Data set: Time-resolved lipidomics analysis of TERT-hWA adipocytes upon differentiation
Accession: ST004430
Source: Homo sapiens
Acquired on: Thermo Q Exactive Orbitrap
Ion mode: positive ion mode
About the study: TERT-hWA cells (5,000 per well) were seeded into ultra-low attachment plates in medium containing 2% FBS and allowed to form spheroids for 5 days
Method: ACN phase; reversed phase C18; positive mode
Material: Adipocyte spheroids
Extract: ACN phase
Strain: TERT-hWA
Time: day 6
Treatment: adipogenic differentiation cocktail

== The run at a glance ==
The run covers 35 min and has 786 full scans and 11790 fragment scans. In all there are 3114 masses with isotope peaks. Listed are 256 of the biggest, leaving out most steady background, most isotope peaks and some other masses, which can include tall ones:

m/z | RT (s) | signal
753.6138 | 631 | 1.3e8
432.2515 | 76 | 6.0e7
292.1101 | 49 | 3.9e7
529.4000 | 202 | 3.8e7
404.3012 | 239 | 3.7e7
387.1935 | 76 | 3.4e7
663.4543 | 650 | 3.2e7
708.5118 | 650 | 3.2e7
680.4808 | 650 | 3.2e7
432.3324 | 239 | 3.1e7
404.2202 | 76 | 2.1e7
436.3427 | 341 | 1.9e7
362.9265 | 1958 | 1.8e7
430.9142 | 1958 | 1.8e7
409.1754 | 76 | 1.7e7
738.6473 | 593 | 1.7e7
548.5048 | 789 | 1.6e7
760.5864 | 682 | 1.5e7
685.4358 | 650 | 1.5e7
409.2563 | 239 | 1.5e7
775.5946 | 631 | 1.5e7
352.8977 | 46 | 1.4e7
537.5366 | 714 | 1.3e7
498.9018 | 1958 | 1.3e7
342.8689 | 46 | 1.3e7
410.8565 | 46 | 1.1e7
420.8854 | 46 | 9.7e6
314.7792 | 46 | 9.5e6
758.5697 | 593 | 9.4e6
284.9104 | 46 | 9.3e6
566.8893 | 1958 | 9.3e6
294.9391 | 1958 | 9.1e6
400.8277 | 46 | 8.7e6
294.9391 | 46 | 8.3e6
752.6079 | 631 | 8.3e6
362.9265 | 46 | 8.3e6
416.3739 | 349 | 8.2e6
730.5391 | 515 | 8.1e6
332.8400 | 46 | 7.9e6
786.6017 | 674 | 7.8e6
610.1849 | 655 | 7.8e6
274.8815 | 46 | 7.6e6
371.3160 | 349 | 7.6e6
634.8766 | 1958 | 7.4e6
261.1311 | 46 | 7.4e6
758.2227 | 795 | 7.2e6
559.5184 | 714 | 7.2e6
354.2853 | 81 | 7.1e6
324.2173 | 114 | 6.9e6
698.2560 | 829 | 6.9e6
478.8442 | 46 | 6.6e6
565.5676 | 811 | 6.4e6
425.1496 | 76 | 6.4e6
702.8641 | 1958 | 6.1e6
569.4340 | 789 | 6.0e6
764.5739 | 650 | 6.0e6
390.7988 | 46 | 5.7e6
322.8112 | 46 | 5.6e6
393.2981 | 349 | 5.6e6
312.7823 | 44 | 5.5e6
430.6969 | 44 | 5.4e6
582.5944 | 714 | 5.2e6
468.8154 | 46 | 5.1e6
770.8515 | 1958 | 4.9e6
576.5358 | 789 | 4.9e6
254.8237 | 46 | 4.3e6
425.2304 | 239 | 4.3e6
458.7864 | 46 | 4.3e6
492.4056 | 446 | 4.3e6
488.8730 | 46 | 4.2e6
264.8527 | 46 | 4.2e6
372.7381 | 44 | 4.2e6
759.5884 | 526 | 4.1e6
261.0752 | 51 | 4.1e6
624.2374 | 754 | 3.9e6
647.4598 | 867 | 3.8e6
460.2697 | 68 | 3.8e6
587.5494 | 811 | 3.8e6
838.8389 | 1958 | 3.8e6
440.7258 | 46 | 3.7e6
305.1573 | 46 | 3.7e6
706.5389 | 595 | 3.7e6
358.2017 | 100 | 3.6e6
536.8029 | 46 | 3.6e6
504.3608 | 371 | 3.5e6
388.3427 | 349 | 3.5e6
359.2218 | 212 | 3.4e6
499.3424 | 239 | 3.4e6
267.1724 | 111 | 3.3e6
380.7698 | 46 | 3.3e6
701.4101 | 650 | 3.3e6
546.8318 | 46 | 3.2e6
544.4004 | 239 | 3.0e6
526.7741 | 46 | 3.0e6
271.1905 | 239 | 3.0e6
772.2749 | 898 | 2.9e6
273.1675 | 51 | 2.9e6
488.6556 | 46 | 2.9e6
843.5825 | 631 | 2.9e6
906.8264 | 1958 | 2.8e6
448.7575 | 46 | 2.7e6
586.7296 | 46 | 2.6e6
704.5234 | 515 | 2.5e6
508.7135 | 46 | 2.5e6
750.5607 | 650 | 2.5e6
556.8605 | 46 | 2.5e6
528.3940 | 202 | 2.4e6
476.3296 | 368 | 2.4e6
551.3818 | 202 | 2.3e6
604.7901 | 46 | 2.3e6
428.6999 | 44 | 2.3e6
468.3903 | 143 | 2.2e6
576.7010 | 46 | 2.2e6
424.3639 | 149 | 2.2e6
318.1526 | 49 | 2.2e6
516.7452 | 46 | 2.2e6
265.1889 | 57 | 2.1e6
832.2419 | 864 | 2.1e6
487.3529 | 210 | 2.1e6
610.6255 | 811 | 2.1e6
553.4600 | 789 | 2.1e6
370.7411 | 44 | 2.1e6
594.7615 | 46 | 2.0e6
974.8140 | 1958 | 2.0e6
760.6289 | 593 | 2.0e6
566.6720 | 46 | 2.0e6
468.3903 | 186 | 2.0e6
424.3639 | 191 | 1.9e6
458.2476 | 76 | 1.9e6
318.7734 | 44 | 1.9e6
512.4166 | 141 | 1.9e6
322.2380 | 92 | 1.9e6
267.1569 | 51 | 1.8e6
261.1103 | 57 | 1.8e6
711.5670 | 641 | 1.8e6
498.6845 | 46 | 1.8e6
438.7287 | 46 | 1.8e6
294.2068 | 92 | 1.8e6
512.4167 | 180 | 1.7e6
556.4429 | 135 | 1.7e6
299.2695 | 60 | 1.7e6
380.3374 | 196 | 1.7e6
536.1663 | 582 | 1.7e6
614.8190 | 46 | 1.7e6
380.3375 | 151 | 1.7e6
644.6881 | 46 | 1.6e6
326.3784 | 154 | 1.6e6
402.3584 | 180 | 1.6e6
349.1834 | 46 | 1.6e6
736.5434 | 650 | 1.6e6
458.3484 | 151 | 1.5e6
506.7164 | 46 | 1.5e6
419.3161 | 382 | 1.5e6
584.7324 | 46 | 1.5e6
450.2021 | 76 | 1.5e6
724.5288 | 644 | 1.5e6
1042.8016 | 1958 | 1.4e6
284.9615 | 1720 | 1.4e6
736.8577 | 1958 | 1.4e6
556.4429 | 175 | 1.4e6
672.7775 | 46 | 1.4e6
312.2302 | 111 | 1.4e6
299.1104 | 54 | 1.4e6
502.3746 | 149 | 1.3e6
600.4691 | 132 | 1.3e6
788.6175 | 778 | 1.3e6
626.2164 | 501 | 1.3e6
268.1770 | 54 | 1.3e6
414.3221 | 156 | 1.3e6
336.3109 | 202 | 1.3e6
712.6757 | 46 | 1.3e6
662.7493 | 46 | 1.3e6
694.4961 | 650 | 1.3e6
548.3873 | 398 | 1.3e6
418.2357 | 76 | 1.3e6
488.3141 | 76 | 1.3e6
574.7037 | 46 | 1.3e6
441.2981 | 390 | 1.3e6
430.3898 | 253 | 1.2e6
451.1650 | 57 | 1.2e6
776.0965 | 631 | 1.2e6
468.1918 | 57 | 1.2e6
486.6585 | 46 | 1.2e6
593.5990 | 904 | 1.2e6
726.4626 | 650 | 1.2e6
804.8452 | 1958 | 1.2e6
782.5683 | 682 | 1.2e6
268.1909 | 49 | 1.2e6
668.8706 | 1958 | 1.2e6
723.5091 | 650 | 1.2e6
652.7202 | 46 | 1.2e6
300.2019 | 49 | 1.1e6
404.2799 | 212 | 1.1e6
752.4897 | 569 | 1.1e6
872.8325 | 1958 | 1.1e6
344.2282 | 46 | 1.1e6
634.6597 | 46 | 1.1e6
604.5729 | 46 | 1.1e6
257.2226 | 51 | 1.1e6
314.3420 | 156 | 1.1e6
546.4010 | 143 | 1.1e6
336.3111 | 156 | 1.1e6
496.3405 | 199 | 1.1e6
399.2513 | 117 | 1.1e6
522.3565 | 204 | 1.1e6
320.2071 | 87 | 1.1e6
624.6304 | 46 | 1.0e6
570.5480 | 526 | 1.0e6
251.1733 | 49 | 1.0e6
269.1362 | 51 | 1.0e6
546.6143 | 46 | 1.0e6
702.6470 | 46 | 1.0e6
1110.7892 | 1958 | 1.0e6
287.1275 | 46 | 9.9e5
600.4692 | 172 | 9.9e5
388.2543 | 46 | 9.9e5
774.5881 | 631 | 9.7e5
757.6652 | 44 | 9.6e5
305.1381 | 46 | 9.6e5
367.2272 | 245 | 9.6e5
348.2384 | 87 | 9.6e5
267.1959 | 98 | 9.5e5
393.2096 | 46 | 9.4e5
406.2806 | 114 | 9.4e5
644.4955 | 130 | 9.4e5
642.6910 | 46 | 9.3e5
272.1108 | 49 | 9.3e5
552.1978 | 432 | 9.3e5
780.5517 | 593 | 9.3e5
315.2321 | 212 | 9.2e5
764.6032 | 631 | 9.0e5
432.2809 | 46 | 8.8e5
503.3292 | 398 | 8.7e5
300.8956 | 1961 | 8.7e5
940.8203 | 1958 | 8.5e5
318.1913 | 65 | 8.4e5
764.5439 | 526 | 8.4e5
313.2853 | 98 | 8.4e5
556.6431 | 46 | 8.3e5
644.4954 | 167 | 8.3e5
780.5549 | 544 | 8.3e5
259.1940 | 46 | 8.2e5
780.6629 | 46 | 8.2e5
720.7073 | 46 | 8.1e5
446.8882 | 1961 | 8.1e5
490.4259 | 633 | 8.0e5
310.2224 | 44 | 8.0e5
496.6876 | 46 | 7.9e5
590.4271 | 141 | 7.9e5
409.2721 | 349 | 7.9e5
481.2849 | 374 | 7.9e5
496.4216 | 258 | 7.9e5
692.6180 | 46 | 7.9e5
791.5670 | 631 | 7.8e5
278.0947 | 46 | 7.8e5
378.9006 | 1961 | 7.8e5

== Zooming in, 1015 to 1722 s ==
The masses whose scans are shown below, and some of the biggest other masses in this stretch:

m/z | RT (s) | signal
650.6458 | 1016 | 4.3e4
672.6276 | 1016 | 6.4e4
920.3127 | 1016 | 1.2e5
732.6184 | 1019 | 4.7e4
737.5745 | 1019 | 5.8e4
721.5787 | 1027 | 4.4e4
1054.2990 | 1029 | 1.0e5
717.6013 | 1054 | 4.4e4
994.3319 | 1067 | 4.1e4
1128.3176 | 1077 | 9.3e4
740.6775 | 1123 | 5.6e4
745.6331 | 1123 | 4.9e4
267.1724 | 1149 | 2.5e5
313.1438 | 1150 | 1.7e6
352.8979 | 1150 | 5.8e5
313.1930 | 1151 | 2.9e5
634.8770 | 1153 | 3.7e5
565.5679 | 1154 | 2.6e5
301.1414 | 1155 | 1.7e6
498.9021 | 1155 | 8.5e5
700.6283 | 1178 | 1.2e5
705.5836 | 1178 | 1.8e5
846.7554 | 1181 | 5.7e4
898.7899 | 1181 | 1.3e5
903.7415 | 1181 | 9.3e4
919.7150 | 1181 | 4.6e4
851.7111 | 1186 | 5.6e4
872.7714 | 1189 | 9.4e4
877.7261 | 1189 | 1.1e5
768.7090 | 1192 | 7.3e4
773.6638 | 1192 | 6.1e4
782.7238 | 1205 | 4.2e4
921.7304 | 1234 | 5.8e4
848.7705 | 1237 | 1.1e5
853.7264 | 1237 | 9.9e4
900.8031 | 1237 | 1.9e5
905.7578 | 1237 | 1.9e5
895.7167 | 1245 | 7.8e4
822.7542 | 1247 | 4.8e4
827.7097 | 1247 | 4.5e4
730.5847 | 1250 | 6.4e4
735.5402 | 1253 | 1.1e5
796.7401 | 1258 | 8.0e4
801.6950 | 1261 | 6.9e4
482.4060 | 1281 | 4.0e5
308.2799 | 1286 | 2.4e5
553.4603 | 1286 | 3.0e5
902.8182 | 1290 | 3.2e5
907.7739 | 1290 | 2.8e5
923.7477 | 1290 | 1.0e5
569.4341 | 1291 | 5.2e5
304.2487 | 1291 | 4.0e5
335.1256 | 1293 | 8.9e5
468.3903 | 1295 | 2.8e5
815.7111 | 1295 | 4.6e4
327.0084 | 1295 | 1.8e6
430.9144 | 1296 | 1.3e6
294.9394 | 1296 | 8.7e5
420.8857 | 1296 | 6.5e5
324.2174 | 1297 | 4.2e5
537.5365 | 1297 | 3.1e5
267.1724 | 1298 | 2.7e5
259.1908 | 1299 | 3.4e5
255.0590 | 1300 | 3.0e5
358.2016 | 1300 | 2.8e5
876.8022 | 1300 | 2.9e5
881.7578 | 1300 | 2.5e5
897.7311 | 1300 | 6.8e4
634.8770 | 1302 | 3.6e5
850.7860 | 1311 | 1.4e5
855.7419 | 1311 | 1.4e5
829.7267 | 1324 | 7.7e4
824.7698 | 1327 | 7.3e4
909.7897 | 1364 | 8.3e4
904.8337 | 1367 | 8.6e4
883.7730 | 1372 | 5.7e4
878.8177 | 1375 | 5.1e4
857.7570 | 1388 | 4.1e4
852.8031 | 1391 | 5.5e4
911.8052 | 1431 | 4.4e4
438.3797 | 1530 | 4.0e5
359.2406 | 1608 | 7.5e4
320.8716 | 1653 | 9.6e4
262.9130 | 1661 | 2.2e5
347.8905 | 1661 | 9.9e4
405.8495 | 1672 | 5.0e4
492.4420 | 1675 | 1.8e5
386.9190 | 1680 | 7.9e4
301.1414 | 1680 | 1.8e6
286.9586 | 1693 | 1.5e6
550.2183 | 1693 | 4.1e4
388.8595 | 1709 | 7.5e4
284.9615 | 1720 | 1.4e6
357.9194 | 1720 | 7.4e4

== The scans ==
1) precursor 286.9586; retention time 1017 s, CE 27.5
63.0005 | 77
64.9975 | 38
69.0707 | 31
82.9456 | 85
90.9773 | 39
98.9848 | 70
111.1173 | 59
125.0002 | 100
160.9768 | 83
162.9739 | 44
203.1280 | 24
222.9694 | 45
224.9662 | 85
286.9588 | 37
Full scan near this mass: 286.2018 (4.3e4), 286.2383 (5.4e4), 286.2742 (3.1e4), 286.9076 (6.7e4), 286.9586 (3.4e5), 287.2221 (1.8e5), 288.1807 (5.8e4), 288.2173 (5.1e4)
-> The ion is C6H13Cl3O4P+. What was isolated is the M+2 isotope of that ion. The spectrum may be mixed.

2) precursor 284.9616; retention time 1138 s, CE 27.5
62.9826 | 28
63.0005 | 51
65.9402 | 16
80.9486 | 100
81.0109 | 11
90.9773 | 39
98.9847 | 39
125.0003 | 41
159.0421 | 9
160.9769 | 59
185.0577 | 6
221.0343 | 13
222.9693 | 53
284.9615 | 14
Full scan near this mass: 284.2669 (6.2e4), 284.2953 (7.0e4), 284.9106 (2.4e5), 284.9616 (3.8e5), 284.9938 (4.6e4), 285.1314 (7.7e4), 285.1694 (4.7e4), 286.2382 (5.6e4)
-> Tris(2-chloroethyl) phosphate, O=P(OCCCl)(OCCCl)OCCCl; C6H12Cl3O4P, [M+H]+. No standard was run. The spectrum may be mixed.

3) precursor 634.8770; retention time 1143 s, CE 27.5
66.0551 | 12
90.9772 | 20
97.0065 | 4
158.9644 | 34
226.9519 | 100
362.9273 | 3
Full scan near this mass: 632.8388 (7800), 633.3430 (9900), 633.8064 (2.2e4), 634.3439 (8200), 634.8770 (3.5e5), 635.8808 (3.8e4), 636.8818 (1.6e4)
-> Likely salt cluster ion. Confidence 0.80.

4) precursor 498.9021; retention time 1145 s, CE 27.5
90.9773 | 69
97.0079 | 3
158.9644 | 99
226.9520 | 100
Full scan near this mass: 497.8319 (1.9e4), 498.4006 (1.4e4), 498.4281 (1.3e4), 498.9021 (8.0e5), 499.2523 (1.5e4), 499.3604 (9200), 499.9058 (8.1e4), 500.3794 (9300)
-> Likely salt cluster ion. Confidence 0.96.

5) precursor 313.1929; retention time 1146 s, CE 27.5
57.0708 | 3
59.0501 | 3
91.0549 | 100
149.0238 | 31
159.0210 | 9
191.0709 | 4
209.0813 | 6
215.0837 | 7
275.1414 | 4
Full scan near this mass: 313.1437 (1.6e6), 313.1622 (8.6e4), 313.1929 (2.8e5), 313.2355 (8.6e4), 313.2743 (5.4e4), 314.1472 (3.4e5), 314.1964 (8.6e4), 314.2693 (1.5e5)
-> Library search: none. Tentative formulas, best first: C17H30O3P+, score 0.13. Small ions: 91.0549 C7H7+. Often a marker: 91.0549 (benzyl or tropylium); isomers are possible. The spectrum may be mixed.

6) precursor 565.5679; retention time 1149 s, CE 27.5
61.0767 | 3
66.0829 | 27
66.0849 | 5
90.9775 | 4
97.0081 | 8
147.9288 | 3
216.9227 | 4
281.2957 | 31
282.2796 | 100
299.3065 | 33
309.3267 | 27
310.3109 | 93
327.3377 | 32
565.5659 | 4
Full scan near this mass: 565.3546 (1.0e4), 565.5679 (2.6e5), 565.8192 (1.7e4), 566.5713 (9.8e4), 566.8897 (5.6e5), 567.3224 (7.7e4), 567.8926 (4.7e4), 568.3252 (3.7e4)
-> [M+H]+ of C36H72N2O2; probably N-[2-(hexadecanoylamino)ethyl]octadecanamide, CCCCCCCCCCCCCCCCCC(=O)NCCNC(=O)CCCCCCCCCCCCCCC or a near isomer. Confidence 0.72.
Peaks:
565.5659 precursor
327.3377 C20H43N2O+
310.3109 C20H40NO+
309.3267 C20H41N2+
299.3065 C18H39N2O+
282.2796 C18H36NO+
281.2957 C18H37N2+

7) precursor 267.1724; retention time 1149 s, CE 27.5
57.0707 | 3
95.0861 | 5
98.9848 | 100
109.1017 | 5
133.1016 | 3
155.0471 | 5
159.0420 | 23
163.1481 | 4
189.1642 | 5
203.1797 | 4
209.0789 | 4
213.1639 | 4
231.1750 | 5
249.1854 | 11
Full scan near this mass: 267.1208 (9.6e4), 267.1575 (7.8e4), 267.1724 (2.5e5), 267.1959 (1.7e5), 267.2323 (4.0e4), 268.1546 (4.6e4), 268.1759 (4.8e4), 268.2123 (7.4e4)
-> [M+H]+ of C12H27O4P; probably Tributyl phosphate, CCCCOP(=O)(OCCCC)OCCCC or a near isomer. Confidence 0.71. Class: Organic phosphoric acids and derivatives. The spectrum may be mixed.
Ranked candidates for C12H27O4P [M+H]+:
38% Tributyl phosphate, CCCCOP(=O)(OCCCC)OCCCC
4% Triisobutyl phosphate, CC(C)COP(=O)(OCC(C)C)OCC(C)C
58% something else
Peaks:
155.0471 C4H12O4P+ (loss of C8H16)
109.1017 C8H13+
98.9848 H4O4P+ (loss of C12H24)
95.0861 C7H11+

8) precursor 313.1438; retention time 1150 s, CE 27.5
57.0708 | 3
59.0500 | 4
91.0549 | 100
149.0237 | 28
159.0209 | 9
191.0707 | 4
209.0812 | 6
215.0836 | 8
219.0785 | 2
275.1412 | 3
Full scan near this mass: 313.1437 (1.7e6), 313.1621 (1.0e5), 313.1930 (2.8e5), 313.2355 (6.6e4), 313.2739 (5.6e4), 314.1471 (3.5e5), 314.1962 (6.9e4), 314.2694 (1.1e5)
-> [M+H]+ of C19H20O4; probably Benzyl butyl phthalate, CCCCOC(=O)c1ccccc1C(=O)OCc1ccccc1 or a near isomer. Confidence 0.83. Class: Benzene and substituted derivatives.
Peaks:
209.0812 C11H13O4+ (loss of C8H8)
191.0707 C11H11O3+ (loss of C8H10O)
149.0237 C8H5O3+ (loss of C11H16O)
91.0549 C7H7+
59.0500 C3H7O+

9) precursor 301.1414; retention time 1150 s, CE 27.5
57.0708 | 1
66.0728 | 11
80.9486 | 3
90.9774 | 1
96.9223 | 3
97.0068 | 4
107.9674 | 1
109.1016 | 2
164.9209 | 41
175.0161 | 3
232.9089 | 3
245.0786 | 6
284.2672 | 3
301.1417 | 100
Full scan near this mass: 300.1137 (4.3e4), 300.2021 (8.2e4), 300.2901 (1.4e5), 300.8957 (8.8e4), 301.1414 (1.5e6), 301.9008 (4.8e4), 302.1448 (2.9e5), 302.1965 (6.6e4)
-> Ion formula probably C16H22NaO4+. A better scan would help confirm this.

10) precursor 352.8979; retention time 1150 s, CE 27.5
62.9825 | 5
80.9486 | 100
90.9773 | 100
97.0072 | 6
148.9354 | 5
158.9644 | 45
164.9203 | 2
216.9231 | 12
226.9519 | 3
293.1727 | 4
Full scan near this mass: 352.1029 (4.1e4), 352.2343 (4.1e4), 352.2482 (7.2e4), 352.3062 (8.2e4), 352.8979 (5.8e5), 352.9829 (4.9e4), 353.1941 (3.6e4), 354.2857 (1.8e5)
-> Likely inorganic or metal-containing ion. Confidence 0.80.

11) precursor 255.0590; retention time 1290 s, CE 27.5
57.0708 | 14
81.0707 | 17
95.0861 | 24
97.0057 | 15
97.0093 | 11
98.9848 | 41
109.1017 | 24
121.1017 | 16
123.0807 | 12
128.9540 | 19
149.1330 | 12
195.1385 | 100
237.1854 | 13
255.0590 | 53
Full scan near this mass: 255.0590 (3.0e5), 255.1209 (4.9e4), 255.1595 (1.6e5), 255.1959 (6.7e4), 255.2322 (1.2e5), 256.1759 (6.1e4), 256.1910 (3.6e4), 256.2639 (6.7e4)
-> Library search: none. No formula scored well. The spectrum may be mixed.

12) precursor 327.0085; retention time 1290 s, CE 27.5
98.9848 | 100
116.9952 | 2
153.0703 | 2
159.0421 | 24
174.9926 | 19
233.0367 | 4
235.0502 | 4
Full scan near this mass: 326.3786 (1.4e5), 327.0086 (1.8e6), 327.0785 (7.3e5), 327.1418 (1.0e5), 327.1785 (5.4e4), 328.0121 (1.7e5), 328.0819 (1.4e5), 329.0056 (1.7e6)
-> Ion formula probably C9H19Cl3O4P+.

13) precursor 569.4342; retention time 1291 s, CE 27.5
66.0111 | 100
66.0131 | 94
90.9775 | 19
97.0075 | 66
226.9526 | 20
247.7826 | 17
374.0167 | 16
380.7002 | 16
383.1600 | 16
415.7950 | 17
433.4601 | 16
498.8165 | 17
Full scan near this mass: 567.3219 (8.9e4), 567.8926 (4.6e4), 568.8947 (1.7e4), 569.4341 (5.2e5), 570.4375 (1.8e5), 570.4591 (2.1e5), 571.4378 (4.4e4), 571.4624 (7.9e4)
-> The ion is C35H62KO3+. This ion alone may not settle the call. Some main peaks are unassigned, so the spectrum may be mixed.

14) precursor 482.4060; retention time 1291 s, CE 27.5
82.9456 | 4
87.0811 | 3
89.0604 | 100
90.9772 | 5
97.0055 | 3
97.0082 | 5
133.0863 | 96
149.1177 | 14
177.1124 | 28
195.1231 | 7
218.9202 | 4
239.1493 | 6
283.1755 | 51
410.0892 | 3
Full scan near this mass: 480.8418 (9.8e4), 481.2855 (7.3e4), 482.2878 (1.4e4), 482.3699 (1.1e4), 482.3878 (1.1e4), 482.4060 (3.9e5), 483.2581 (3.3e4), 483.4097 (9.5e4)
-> Likely formula C25H52O7 ([M+NH4]+, ion C25H56NO7+). Confidence 0.89.
Ranked candidates for C25H52O7 [M+NH4]+:
27% CCCCCCCCCCCCCOCCOCCOCCOCCOCCOCCO
8% CCCCCCCCCCCC(C)OCCOCCOCCOCCOCCOCCO (in silico)
65% something else
Peaks:
283.1755 C12H27O7+ (loss of C13H29N)
239.1493 C10H23O6+
195.1231 C8H19O5+
149.1177 C7H17O3+

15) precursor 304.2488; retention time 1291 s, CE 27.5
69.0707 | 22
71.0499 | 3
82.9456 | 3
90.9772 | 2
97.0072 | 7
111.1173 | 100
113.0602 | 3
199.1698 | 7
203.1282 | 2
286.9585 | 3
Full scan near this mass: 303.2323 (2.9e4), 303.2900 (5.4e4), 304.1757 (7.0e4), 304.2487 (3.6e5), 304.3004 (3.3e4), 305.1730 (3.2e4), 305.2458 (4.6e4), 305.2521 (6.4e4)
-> Likely 2,2,4-Trimethyl-1,3-pentadienol diisobutyrate, CC(C)C(=O)OCC(C)(C)C(OC(=O)C(C)C)C(C)C (C16H30O4, [M+NH4]+). Confidence 0.88.
Ranked candidates for C16H30O4 [M+NH4]+:
88% 2,2,4-Trimethyl-1,3-pentadienol diisobutyrate, CC(C)C(=O)OCC(C)(C)C(OC(=O)C(C)C)C(C)C
4% (3-butanoyloxy-2,2,4-trimethylpentyl) butanoate, CCCC(=O)OCC(C)(C)C(OC(=O)CCC)C(C)C
8% something else
Peaks:
199.1698 C12H23O2+ (loss of C4H11NO2)
111.1173 C8H15+ (loss of C8H19NO4)
69.0707 C5H9+

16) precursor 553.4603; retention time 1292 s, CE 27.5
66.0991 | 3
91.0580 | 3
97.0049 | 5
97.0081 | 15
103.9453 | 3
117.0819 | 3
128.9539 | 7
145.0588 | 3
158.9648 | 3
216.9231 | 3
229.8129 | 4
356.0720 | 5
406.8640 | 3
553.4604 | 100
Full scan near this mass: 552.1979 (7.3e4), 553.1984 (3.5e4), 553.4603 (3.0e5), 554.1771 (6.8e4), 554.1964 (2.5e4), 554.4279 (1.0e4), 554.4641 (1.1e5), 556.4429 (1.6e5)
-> The ion is C35H62NaO3+. This ion alone may not settle the call.

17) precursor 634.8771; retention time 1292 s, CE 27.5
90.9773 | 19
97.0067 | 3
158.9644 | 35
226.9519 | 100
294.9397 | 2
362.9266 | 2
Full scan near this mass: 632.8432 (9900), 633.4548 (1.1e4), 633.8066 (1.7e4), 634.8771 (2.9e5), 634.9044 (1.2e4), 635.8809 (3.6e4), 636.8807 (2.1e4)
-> Likely salt cluster ion. Confidence 0.80.

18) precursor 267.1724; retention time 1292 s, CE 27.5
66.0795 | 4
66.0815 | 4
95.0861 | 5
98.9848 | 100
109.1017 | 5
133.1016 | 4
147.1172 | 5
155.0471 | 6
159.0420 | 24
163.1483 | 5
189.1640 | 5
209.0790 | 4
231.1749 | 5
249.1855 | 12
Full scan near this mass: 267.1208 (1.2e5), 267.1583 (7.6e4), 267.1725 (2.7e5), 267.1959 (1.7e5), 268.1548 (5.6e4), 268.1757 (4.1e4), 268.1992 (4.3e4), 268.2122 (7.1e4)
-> Tentatively Tributyl phosphate, CCCCOP(=O)(OCCCC)OCCCC (C12H27O4P, [M+H]+). Confidence 0.55. Class: Organic phosphoric acids and derivatives. A better scan would help confirm this. The spectrum may be mixed.
Ranked candidates for C12H27O4P [M+H]+:
55% Tributyl phosphate, CCCCOP(=O)(OCCCC)OCCCC
5% Triisobutyl phosphate, CC(C)COP(=O)(OCC(C)C)OCC(C)C
40% something else
Peaks:
163.1483 C12H19+
155.0471 C4H12O4P+ (loss of C8H16)
147.1172 C11H15+
133.1016 C10H13+
109.1017 C8H13+
98.9848 H4O4P+ (loss of C12H24)
95.0861 C7H11+

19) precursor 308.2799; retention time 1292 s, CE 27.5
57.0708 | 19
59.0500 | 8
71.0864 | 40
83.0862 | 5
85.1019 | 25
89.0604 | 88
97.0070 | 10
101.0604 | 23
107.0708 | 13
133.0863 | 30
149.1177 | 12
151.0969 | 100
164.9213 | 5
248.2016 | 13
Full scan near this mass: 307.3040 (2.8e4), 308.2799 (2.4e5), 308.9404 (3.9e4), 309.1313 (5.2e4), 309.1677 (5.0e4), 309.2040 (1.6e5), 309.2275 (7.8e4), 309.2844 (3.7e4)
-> Tentatively 2-[2-(2-decoxyethoxy)ethoxy]ethanol, CCCCCCCCCCOCCOCCOCCO or a related isomer (C16H34O4, [M+NH4]+). Confidence 0.51. Class: Organooxygen compounds.
Ranked candidates for C16H34O4 [M+NH4]+:
39% 2-[2-(2-decoxyethoxy)ethoxy]ethanol, CCCCCCCCCCOCCOCCOCCO
18% 2-[2-(2-decan-2-yloxyethoxy)ethoxy]ethanol, CCCCCCCCC(C)OCCOCCOCCO
43% something else
Peaks:
151.0969 C6H15O4+ (loss of C10H23N)
149.1177 C7H17O3+ (loss of C9H21NO)
107.0708 C4H11O3+
101.0604 C5H9O2+
85.1019 C6H13+
83.0862 C6H11+
71.0864 C5H11+
59.0500 C3H7O+
57.0708 C4H9+

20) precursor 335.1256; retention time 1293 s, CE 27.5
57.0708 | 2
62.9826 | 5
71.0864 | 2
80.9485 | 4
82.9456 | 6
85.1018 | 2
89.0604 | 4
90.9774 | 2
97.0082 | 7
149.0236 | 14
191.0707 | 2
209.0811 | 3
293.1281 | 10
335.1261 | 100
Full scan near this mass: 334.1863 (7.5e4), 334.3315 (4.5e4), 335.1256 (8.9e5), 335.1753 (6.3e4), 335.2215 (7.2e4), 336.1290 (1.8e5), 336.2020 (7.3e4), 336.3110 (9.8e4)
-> The ion is C19H20NaO4+. This ion alone may not settle the call.

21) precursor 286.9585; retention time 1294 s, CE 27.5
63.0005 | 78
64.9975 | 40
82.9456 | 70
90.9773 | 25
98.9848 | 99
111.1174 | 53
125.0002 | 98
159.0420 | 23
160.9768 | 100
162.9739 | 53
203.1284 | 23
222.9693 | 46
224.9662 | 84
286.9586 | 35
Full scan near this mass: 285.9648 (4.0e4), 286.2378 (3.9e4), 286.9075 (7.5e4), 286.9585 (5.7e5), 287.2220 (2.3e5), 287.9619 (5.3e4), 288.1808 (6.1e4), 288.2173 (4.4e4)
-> The ion is C6H13Cl3O4P+. What was isolated is the M+2 isotope of that ion.

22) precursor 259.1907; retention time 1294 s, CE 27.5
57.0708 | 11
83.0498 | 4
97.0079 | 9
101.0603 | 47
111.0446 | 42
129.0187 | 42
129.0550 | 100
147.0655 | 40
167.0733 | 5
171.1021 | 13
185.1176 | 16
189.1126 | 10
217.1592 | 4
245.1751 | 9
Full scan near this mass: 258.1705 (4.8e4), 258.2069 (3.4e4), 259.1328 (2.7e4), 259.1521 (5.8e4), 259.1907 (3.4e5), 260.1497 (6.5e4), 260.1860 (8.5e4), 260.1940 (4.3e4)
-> Likely formula C14H26O4 ([M+H]+, ion C14H27O4+). Confidence 1.00. Class: Fatty Acyls.
Peaks:
245.1751 C13H25O4+ (loss of CH2)
189.1126 C9H17O4+ (loss of C5H10)
185.1176 C10H17O3+ (loss of C4H10O)
171.1021 C9H15O3+ (loss of C5H12O)
147.0655 C6H11O4+ (loss of C8H16)
129.0550 C6H9O3+ (loss of C8H18O)
111.0446 C6H7O2+
101.0603 C5H9O2+ (loss of C9H18O2)
57.0708 C4H9+

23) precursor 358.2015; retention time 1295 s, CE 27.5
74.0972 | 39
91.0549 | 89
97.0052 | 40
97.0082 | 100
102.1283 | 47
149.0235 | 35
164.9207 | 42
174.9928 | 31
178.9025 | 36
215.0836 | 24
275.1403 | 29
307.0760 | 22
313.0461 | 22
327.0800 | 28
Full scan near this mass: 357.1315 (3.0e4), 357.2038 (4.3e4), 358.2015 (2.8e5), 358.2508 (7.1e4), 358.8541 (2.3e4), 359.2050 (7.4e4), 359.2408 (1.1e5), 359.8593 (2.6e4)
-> Ion formula probably C21H28NO4+. A better scan would help confirm this. Some main peaks are unassigned, so the spectrum may be mixed.

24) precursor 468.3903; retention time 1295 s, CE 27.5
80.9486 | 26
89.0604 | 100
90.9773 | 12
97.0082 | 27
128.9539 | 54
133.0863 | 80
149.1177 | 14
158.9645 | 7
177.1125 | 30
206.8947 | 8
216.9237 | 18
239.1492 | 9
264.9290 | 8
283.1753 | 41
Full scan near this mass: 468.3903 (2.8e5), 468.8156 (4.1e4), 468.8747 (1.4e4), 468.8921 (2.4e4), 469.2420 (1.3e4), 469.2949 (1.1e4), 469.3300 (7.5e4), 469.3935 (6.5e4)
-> Likely formula C24H50O7 ([M+NH4]+, ion C24H54NO7+). Confidence 0.80. Class: Organooxygen compounds.
Ranked candidates for C24H50O7 [M+NH4]+:
29% Hexaethylene glycol monododecyl ether, CCCCCCCCCCCCOCCOCCOCCOCCOCCOCCO
71% something else
Peaks:
283.1753 C12H27O7+ (loss of C12H27N)
239.1492 C10H23O6+
149.1177 C7H17O3+

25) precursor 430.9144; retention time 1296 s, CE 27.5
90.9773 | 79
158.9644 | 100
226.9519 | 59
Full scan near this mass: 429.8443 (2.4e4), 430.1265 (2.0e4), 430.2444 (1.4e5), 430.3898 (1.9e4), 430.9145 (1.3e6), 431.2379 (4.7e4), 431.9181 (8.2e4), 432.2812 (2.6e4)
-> Likely salt cluster ion. Confidence 0.84.

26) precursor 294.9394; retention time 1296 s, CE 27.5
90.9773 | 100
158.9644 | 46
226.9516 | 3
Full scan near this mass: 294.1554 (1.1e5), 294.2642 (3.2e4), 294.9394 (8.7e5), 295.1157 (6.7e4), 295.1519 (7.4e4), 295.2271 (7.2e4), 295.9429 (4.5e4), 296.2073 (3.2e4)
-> Likely salt cluster ion. Confidence 0.80.

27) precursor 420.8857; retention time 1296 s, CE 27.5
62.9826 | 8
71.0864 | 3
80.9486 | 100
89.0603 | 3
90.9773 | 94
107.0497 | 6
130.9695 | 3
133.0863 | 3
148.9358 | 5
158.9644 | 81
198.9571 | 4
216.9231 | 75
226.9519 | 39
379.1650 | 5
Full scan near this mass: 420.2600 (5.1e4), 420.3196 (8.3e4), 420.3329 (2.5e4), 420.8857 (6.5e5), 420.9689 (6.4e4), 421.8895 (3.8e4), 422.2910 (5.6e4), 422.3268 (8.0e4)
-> Likely inorganic or metal-containing ion. Confidence 0.80.

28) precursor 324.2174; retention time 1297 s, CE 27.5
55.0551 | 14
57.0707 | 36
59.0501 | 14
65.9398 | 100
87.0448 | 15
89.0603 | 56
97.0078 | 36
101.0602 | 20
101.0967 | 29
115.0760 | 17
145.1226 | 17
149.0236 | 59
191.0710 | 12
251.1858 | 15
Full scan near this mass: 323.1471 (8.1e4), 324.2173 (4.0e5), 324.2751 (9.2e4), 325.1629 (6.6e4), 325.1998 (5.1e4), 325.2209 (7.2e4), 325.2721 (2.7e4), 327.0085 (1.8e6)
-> The ion is C18H30NO4+. A better scan would help confirm this. Confidence 0.94.
Peaks:
149.0236 C8H5O3+
145.1226 C8H17O2+ (loss of C10H13NO2)
115.0760 C6H11O2+
101.0967 C6H13O+
101.0602 C5H9O2+
87.0448 C4H7O2+
59.0501 C3H7O+
57.0707 C4H9+
55.0551 C4H7+

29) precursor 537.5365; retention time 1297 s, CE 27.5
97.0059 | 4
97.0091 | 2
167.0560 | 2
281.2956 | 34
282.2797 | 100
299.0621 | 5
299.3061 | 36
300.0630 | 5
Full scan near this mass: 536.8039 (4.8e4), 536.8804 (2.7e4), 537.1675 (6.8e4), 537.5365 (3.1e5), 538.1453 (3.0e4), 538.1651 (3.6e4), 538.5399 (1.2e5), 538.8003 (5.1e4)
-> [M+H]+ of C34H68N2O2; probably N-[2-(hexadecanoylamino)ethyl]hexadecanamide, CCCCCCCCCCCCCCCC(=O)NCCNC(=O)CCCCCCCCCCCCCCC or a near isomer. Confidence 0.72.
Peaks:
299.3061 C18H39N2O+
282.2797 C18H36NO+
281.2956 C18H37N2+

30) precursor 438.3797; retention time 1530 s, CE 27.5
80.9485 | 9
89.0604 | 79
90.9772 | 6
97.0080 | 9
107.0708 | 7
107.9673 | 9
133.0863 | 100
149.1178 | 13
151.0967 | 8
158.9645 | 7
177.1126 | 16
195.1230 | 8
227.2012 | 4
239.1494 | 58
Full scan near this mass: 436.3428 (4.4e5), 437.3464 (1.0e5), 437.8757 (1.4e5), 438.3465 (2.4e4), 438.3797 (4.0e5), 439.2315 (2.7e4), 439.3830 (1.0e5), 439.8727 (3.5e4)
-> Likely formula C23H48O6 ([M+NH4]+, ion C23H52NO6+). Confidence 0.87.
Ranked candidates for C23H48O6 [M+NH4]+:
13% 2-[2-[2-[2-(2-tridecoxyethoxy)ethoxy]ethoxy]ethoxy]ethanol, CCCCCCCCCCCCCOCCOCCOCCOCCOCCO
8% CCCCCCCCCCCC(C)OCCOCCOCCOCCOCCO (in silico)
3% CCCCCCCC(CCCCC)OCCOCCOCCOCCOCCO
76% something else
Peaks:
239.1494 C10H23O6+ (loss of C13H29N)
227.2012 C14H27O2+
195.1230 C8H19O5+
151.0967 C6H15O4+
149.1178 C7H17O3+
107.0708 C4H11O3+

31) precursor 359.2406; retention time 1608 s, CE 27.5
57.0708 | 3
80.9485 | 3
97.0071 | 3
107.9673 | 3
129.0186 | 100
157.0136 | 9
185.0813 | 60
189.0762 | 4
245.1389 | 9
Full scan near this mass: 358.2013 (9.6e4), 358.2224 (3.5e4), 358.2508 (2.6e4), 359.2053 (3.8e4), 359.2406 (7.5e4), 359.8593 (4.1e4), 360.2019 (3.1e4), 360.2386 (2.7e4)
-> Ion formula probably C17H36NaO6+. This ion alone may not settle the call.

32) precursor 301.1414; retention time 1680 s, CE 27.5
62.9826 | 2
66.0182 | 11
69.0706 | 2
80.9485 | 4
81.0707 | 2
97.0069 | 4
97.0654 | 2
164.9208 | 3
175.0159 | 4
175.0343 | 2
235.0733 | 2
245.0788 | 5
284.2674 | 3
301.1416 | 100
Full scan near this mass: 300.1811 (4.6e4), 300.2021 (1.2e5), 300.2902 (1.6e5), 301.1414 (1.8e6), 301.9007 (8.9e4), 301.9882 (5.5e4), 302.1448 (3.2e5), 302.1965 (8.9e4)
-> Ion formula probably C16H22NaO4+.

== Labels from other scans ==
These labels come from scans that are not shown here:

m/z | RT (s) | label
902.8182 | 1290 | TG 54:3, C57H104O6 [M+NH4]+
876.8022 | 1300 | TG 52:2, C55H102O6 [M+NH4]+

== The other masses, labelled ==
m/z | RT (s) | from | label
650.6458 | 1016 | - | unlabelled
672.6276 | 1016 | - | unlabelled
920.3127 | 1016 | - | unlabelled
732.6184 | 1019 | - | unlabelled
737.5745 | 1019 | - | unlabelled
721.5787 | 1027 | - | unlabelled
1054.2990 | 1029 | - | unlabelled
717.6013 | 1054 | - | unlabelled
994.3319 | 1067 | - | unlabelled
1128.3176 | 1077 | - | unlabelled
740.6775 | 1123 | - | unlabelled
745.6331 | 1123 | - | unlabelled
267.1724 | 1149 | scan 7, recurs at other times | likely Tributyl phosphate or an isomer, C12H27O4P [M+H]+ (the spectrum may be mixed), usually a lab contaminant (perhaps background, or a peak's tail)
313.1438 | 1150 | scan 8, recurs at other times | likely Benzyl butyl phthalate or an isomer, C19H20O4 [M+H]+, usually a lab contaminant (perhaps background, or a peak's tail)
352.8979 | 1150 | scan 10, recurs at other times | probably an inorganic or metal-containing ion (perhaps background, or a peak's tail)
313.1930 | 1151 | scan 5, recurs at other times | unlabelled (perhaps background, or a peak's tail)
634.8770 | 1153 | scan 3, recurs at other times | probably a salt cluster ion (perhaps background, or a peak's tail)
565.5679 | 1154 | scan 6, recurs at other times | likely N-[2-(hexadecanoylamino)ethyl]octadecanamide or an isomer, C36H72N2O2 [M+H]+, usually a lab contaminant (perhaps background, or a peak's tail)
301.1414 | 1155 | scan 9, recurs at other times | tentatively C16H22NaO4+ (perhaps background, or a peak's tail)
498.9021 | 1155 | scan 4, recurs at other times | probably a salt cluster ion (perhaps background, or a peak's tail)
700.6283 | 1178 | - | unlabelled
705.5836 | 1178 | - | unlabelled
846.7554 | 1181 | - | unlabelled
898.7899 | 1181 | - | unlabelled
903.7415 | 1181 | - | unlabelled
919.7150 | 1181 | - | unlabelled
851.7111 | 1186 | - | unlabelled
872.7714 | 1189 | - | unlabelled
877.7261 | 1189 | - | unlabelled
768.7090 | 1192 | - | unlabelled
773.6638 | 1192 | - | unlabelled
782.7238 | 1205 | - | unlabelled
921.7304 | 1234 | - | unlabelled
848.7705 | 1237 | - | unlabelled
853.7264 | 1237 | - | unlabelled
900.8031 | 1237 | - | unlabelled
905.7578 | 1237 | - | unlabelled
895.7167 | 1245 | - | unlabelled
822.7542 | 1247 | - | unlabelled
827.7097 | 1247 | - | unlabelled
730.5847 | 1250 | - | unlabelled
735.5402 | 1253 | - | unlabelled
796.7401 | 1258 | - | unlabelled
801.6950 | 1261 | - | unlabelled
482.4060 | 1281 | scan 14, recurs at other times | probably C25H52O7 [M+NH4]+ (perhaps background, or a peak's tail)
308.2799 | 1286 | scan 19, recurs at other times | tentatively 2-[2-(2-decoxyethoxy)ethoxy]ethanol or an isomer, C16H34O4 [M+NH4]+, usually a lab contaminant (perhaps background, or a peak's tail)
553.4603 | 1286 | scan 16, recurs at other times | probably C35H62NaO3+ (perhaps background, or a peak's tail)
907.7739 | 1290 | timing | probably [M+Na]+ of the molecule that gives 902.8182 (TG 54:3)
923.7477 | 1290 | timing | probably [M+K]+ of the molecule that gives 902.8182 (TG 54:3)
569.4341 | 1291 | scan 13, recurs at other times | probably C35H62KO3+ (the spectrum may be mixed) (perhaps background, or a peak's tail)
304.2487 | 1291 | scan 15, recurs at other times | likely 2,2,4-Trimethyl-1,3-pentadienol diisobutyrate, C16H30O4 [M+NH4]+, usually a lab contaminant (perhaps background, or a peak's tail)
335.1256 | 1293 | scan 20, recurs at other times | probably C19H20NaO4+ (perhaps background, or a peak's tail)
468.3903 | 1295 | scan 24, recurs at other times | probably C24H50O7 [M+NH4]+ (perhaps background, or a peak's tail)
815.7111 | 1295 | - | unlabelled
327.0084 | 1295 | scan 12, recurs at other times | tentatively C9H19Cl3O4P+ (perhaps background, or a peak's tail)
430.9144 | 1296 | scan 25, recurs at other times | probably a salt cluster ion (perhaps background, or a peak's tail)
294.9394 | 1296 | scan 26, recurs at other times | probably a salt cluster ion (perhaps background, or a peak's tail)
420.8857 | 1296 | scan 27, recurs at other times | probably an inorganic or metal-containing ion (perhaps background, or a peak's tail)
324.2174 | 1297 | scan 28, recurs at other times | probably C18H30NO4+ (perhaps background, or a peak's tail)
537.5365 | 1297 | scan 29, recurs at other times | likely N-[2-(hexadecanoylamino)ethyl]hexadecanamide or an isomer, C34H68N2O2 [M+H]+, usually a lab contaminant (perhaps background, or a peak's tail)
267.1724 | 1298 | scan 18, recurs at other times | tentatively Tributyl phosphate, C12H27O4P [M+H]+ (the spectrum may be mixed), usually a lab contaminant (perhaps background, or a peak's tail)
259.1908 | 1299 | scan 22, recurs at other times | probably C14H26O4 [M+H]+ (perhaps background, or a peak's tail)
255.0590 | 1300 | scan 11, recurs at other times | unlabelled (perhaps background, or a peak's tail)
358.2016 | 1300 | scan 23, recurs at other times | tentatively C21H28NO4+ (the spectrum may be mixed) (perhaps background, or a peak's tail)
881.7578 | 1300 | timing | probably [M+Na]+ of the molecule that gives 876.8022 (TG 52:2)
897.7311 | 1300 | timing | probably [M+K]+ of the molecule that gives 876.8022 (TG 52:2)
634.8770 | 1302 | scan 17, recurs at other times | probably a salt cluster ion (perhaps background, or a peak's tail)
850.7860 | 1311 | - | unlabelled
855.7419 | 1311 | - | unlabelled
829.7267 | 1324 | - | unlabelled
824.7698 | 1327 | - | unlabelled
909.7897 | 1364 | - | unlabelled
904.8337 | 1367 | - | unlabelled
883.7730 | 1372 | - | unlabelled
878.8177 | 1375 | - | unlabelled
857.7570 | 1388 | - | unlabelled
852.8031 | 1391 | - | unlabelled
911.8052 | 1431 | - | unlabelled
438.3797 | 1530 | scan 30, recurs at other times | probably C23H48O6 [M+NH4]+ (perhaps background, or a peak's tail)
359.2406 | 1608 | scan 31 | tentatively C17H36NaO6+
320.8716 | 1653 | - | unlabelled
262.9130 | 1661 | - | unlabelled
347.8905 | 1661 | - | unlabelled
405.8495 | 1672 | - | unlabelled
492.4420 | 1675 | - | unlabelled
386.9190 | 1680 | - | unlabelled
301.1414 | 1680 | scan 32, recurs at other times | tentatively C16H22NaO4+ (perhaps background, or a peak's tail)
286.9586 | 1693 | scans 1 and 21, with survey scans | probably an isotope peak of 284.9615
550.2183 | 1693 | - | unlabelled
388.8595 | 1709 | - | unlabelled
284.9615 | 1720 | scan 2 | likely Tris(2-chloroethyl) phosphate, C6H12Cl3O4P [M+H]+ (the spectrum may be mixed), usually a lab contaminant
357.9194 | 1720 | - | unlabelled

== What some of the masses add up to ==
- At 1290 s, 3 masses probably come from one molecule, TG 54:3 (C57H104O6): 902.8182 [M+NH4]+, 907.7739 [M+Na]+ and 923.7477 [M+K]+.
- At 1300 s, 3 masses probably come from one molecule, TG 52:2 (C55H102O6): 876.8022 [M+NH4]+, 881.7578 [M+Na]+ and 897.7311 [M+K]+.